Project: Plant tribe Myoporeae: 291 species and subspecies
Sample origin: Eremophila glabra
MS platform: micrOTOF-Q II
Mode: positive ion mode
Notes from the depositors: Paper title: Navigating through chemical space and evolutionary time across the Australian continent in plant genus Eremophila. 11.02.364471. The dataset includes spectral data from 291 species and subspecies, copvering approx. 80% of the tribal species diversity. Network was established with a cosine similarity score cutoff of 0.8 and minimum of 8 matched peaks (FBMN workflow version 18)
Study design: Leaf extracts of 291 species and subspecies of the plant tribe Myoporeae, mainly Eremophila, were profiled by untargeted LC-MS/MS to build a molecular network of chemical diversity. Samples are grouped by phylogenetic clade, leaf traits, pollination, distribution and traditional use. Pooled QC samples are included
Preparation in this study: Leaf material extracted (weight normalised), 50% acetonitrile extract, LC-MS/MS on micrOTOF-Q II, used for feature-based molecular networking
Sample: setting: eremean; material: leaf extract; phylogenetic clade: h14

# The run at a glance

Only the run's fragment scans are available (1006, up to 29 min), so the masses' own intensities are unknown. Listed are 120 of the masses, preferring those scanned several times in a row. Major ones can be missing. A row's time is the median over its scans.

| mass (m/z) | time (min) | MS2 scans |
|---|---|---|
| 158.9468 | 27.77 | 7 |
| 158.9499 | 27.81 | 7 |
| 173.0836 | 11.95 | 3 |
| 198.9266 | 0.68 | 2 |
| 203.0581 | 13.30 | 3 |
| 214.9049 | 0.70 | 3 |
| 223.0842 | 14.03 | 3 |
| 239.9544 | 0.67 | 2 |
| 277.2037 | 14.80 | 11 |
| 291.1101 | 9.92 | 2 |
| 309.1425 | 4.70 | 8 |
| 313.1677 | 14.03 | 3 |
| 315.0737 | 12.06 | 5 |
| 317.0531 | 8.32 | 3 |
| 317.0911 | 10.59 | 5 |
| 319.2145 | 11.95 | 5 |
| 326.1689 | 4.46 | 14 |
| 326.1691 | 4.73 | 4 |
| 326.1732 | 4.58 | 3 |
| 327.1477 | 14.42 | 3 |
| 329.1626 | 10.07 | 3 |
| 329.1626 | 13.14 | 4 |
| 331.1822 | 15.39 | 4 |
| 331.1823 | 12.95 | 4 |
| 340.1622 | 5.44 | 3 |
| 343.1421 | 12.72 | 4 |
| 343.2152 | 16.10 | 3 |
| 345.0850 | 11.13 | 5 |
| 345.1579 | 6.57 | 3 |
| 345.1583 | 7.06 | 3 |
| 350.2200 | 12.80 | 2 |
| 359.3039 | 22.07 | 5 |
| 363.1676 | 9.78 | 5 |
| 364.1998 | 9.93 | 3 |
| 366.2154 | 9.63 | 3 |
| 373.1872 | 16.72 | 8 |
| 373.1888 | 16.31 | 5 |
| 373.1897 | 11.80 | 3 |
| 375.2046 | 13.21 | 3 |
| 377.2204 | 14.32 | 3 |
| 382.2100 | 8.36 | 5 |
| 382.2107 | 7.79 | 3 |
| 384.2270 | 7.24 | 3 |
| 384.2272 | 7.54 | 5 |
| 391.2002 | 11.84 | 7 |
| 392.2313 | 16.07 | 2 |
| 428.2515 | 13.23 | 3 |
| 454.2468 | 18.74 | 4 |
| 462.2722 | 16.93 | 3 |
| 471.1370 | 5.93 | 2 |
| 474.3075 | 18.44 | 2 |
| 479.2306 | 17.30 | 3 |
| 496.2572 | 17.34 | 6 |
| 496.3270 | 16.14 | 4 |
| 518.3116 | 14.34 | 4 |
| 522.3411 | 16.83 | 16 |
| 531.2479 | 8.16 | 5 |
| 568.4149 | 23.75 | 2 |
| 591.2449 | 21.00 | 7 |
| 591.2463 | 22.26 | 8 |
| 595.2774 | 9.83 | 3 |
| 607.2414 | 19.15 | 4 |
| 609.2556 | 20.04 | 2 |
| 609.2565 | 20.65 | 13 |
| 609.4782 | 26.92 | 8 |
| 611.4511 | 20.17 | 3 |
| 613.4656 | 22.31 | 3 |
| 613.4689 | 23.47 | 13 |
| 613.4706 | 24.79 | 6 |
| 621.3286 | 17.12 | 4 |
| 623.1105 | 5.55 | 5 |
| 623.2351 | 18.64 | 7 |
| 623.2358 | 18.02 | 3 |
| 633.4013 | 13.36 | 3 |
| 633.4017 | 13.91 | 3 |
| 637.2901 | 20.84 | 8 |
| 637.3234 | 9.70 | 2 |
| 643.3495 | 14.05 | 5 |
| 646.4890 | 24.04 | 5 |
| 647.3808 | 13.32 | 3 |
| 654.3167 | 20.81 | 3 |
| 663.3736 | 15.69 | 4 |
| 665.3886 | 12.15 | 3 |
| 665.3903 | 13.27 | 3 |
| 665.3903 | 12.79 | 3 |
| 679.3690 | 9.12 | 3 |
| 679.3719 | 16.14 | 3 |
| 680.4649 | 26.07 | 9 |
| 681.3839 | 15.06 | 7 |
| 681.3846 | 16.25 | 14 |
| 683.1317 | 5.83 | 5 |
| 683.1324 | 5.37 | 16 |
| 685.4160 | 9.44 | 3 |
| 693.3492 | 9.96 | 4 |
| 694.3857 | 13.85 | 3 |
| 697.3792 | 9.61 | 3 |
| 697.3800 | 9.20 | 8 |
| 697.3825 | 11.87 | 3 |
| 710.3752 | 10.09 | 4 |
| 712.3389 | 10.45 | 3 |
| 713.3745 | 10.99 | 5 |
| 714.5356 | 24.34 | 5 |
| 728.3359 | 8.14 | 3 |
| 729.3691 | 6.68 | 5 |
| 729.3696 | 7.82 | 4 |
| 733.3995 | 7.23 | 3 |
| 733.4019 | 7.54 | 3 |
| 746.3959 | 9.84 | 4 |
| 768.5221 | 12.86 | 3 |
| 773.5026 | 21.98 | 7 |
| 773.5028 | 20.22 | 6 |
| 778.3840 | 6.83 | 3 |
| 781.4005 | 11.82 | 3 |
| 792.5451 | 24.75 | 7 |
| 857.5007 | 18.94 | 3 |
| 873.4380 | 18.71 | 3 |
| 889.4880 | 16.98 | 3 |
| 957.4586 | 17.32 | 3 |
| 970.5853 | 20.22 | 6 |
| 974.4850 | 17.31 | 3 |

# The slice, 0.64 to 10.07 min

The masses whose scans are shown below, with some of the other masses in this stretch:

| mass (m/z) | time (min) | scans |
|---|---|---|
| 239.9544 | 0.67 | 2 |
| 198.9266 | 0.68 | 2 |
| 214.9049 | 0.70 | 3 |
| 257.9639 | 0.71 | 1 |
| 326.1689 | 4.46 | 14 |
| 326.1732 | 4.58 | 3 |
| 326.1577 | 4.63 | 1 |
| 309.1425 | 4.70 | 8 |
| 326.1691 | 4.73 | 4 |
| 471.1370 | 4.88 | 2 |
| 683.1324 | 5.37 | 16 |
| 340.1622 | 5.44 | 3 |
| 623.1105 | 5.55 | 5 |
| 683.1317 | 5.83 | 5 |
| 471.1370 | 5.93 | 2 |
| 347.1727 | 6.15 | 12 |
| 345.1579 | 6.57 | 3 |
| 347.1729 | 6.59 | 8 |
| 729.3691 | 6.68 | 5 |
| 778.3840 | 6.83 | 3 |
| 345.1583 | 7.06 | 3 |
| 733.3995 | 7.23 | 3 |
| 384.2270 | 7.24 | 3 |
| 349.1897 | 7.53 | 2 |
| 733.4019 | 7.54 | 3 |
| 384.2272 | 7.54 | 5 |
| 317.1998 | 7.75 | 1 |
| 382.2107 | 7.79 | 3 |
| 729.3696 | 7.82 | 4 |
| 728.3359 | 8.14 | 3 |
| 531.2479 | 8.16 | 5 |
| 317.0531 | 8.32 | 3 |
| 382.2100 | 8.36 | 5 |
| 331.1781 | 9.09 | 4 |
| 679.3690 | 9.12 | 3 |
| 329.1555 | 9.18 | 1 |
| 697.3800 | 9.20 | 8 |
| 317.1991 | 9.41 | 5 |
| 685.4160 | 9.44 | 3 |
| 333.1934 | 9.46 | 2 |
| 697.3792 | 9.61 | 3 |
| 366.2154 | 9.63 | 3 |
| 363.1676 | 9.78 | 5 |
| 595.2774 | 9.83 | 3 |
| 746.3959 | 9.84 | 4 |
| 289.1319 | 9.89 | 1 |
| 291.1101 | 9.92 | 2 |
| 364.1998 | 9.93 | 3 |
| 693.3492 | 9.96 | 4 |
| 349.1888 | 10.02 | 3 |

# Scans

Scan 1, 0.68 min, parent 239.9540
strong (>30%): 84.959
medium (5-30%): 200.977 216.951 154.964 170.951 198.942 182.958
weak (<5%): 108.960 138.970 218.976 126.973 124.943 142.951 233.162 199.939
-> Reads as inorganic or metal-containing ion.

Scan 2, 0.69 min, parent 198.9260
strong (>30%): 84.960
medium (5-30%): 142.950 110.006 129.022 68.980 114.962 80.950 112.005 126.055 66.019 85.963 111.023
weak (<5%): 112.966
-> Reads as inorganic or metal-containing ion.

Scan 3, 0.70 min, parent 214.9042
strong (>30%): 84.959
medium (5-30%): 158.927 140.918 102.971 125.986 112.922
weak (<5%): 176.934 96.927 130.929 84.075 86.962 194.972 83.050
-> Reads as inorganic or metal-containing ion.

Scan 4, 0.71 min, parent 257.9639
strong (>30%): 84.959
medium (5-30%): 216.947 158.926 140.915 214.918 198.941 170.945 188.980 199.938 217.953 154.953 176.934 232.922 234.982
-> Reads as inorganic or metal-containing ion.

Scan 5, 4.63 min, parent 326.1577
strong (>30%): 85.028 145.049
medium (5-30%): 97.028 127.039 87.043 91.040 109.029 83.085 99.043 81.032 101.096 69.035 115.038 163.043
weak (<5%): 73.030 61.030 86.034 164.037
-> Ion formula probably C16H24NO6+. Another ion of the same compound would help confirm this.
Fragment ions:
- 61.030 = C2H5O2+
- 69.035 = C4H5O+
- 81.032 = C5H5O+
- 83.085 = C6H11+
- 85.028 = C4H5O2+
- 87.043 = C4H7O2+
- 91.040 = C3H7O3+
- 97.028 = C5H5O2+
- 99.043 = C5H7O2+
- 101.096 = C6H13O+
- 109.029 = C6H5O2+
- 115.038 = C5H7O3+
- 127.039 = C6H7O3+ (C10H17NO3 lost)
- 145.049 = C6H9O4+ (C10H15NO2 lost)

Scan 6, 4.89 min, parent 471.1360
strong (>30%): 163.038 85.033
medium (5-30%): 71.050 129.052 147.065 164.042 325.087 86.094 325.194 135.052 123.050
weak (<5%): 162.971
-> Reads as metal adduct ion.

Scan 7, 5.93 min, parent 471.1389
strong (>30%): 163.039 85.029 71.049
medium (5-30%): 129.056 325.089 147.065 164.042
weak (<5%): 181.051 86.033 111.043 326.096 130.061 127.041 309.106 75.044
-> Reads as metal adduct ion.

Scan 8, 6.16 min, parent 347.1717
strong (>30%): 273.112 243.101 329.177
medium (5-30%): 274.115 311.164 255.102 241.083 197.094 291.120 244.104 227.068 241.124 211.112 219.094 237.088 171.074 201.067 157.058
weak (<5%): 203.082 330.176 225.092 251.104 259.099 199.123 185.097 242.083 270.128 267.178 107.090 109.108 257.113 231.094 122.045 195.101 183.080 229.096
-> Ion formula probably C16H27O8+. This spectrum alone may not be enough to confirm it.

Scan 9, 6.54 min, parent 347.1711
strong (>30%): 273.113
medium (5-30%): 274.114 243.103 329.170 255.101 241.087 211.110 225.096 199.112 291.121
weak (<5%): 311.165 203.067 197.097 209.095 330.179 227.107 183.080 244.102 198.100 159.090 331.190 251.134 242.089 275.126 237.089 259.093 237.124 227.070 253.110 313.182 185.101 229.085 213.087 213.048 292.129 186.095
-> Ion formula probably C16H27O8+. This spectrum alone may not be enough to confirm it.

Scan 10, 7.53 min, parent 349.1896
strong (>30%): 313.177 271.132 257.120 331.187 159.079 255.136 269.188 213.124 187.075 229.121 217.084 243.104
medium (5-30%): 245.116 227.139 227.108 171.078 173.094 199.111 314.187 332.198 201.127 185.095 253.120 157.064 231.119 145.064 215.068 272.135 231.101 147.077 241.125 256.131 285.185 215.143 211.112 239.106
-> Probably not a sample metabolite as such: calcium adduct ion, CaC16H32NO3Na+.

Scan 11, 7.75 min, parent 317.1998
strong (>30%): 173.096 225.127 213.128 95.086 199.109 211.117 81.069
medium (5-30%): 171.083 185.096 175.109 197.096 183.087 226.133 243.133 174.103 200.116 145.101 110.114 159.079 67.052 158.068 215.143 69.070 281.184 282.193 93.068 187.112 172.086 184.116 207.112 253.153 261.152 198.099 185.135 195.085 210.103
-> Probably not a sample metabolite as such: calcium adduct ion, CaC15H33O4+.

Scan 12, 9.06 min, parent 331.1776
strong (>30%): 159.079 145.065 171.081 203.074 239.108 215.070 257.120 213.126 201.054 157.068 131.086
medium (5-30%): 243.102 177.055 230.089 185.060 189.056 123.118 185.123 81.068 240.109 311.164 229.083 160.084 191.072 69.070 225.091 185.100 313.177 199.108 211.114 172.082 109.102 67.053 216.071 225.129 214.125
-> Probably not a sample metabolite as such: calcium adduct ion, CaC15H31O5+.

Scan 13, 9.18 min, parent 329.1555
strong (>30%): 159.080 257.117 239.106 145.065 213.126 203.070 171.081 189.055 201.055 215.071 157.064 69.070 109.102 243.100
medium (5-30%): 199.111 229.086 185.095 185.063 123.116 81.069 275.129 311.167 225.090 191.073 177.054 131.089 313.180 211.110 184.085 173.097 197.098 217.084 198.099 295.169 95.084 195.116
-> Ion formula probably C14H26NaO7+. This spectrum alone may not be enough to confirm it.
Fragment ions:
- 69.070 = C5H9+
- 109.102 = C8H13+
- 123.116 = C9H15+
- 145.065 = C10H9O+
- 159.080 = C11H11O+
- 171.081 = C12H11O+
- 173.097 = C12H13O+
- 185.063 = C5H13O7+ (C9H13Na lost)

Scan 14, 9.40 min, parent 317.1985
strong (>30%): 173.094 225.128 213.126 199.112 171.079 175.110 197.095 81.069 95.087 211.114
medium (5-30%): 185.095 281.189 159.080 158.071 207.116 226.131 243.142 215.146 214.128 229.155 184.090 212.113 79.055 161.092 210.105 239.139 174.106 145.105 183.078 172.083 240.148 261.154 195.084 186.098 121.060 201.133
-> Probably not a sample metabolite as such: calcium adduct ion, CaC15H33O4+.

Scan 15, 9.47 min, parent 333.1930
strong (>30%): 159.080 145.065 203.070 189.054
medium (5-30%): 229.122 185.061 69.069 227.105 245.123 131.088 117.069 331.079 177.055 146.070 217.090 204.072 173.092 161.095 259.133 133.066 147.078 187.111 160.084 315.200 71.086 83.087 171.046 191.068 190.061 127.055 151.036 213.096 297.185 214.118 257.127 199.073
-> Probably not a sample metabolite as such: calcium adduct ion, CaC13H31N3O4+.

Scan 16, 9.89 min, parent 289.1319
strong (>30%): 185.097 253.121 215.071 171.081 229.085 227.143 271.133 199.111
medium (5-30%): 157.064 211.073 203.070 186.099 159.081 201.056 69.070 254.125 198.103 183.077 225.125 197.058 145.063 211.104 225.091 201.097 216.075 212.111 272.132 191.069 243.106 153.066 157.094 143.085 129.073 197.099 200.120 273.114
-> Probably not a sample metabolite as such: calcium adduct ion, CaC10H26O5Na+.

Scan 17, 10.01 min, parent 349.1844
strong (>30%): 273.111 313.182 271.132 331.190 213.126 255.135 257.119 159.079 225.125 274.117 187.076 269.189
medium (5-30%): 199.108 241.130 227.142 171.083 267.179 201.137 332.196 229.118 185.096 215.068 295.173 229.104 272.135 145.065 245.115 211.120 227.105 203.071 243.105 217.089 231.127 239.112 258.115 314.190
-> Probably not a sample metabolite as such: calcium adduct ion, CaC16H32NO3Na+.

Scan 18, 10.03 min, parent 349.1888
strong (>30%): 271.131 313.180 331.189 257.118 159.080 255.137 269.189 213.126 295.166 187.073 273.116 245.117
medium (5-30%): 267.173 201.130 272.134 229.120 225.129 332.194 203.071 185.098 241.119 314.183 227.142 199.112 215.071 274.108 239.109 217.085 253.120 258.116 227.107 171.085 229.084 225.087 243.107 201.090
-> Probably not a sample metabolite as such: calcium adduct ion, CaC16H32NO3Na+.

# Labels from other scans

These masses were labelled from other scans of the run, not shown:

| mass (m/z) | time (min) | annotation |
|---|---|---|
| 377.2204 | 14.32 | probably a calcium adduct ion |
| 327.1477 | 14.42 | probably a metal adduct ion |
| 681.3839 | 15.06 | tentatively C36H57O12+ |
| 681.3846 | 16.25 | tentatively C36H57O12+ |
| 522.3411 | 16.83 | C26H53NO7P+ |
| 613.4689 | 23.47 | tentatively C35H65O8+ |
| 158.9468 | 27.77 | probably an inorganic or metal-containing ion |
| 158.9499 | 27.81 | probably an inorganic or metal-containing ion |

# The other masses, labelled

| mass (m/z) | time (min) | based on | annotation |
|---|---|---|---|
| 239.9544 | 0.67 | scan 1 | probably an inorganic or metal-containing ion |
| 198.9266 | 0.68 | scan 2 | probably an inorganic or metal-containing ion |
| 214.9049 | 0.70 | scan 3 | probably an inorganic or metal-containing ion |
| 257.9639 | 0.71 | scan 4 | probably an inorganic or metal-containing ion |
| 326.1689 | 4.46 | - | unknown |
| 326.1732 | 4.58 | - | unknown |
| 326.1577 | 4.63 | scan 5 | tentatively C16H24NO6+ |
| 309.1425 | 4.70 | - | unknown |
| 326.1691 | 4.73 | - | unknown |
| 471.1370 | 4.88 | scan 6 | probably a metal adduct ion |
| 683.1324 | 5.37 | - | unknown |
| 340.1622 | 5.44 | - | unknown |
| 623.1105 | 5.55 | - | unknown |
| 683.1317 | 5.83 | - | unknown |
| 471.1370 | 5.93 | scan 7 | probably a metal adduct ion |
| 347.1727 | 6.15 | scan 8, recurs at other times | tentatively C16H27O8+ (perhaps background, or a peak's tail) |
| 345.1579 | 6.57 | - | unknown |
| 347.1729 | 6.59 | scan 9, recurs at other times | tentatively C16H27O8+ (perhaps background, or a peak's tail) |
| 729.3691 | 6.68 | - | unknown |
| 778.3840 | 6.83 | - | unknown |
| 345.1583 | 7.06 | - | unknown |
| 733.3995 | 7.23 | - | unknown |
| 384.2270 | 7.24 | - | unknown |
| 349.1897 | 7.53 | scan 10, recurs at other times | probably a calcium adduct ion (perhaps background, or a peak's tail) |
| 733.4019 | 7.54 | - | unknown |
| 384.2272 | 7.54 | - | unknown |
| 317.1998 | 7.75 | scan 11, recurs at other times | probably a calcium adduct ion (perhaps background, or a peak's tail) |
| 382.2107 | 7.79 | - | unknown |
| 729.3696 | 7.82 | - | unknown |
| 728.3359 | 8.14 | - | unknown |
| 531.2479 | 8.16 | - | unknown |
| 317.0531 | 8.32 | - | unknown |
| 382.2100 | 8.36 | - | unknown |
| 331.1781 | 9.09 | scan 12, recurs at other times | probably a calcium adduct ion (perhaps background, or a peak's tail) |
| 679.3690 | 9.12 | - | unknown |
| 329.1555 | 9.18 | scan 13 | tentatively C14H26NaO7+ |
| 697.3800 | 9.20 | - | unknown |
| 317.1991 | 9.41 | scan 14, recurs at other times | probably a calcium adduct ion (perhaps background, or a peak's tail) |
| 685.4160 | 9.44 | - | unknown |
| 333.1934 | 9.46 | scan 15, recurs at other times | probably a calcium adduct ion (perhaps background, or a peak's tail) |
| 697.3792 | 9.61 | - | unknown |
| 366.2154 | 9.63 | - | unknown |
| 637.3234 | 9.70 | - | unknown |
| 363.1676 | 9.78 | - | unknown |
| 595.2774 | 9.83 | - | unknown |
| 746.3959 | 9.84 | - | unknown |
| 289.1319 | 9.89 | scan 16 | probably a calcium adduct ion |
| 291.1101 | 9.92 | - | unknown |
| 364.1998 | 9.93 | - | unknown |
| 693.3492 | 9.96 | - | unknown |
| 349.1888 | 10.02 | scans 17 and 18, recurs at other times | probably a calcium adduct ion (perhaps background, or a peak's tail) |
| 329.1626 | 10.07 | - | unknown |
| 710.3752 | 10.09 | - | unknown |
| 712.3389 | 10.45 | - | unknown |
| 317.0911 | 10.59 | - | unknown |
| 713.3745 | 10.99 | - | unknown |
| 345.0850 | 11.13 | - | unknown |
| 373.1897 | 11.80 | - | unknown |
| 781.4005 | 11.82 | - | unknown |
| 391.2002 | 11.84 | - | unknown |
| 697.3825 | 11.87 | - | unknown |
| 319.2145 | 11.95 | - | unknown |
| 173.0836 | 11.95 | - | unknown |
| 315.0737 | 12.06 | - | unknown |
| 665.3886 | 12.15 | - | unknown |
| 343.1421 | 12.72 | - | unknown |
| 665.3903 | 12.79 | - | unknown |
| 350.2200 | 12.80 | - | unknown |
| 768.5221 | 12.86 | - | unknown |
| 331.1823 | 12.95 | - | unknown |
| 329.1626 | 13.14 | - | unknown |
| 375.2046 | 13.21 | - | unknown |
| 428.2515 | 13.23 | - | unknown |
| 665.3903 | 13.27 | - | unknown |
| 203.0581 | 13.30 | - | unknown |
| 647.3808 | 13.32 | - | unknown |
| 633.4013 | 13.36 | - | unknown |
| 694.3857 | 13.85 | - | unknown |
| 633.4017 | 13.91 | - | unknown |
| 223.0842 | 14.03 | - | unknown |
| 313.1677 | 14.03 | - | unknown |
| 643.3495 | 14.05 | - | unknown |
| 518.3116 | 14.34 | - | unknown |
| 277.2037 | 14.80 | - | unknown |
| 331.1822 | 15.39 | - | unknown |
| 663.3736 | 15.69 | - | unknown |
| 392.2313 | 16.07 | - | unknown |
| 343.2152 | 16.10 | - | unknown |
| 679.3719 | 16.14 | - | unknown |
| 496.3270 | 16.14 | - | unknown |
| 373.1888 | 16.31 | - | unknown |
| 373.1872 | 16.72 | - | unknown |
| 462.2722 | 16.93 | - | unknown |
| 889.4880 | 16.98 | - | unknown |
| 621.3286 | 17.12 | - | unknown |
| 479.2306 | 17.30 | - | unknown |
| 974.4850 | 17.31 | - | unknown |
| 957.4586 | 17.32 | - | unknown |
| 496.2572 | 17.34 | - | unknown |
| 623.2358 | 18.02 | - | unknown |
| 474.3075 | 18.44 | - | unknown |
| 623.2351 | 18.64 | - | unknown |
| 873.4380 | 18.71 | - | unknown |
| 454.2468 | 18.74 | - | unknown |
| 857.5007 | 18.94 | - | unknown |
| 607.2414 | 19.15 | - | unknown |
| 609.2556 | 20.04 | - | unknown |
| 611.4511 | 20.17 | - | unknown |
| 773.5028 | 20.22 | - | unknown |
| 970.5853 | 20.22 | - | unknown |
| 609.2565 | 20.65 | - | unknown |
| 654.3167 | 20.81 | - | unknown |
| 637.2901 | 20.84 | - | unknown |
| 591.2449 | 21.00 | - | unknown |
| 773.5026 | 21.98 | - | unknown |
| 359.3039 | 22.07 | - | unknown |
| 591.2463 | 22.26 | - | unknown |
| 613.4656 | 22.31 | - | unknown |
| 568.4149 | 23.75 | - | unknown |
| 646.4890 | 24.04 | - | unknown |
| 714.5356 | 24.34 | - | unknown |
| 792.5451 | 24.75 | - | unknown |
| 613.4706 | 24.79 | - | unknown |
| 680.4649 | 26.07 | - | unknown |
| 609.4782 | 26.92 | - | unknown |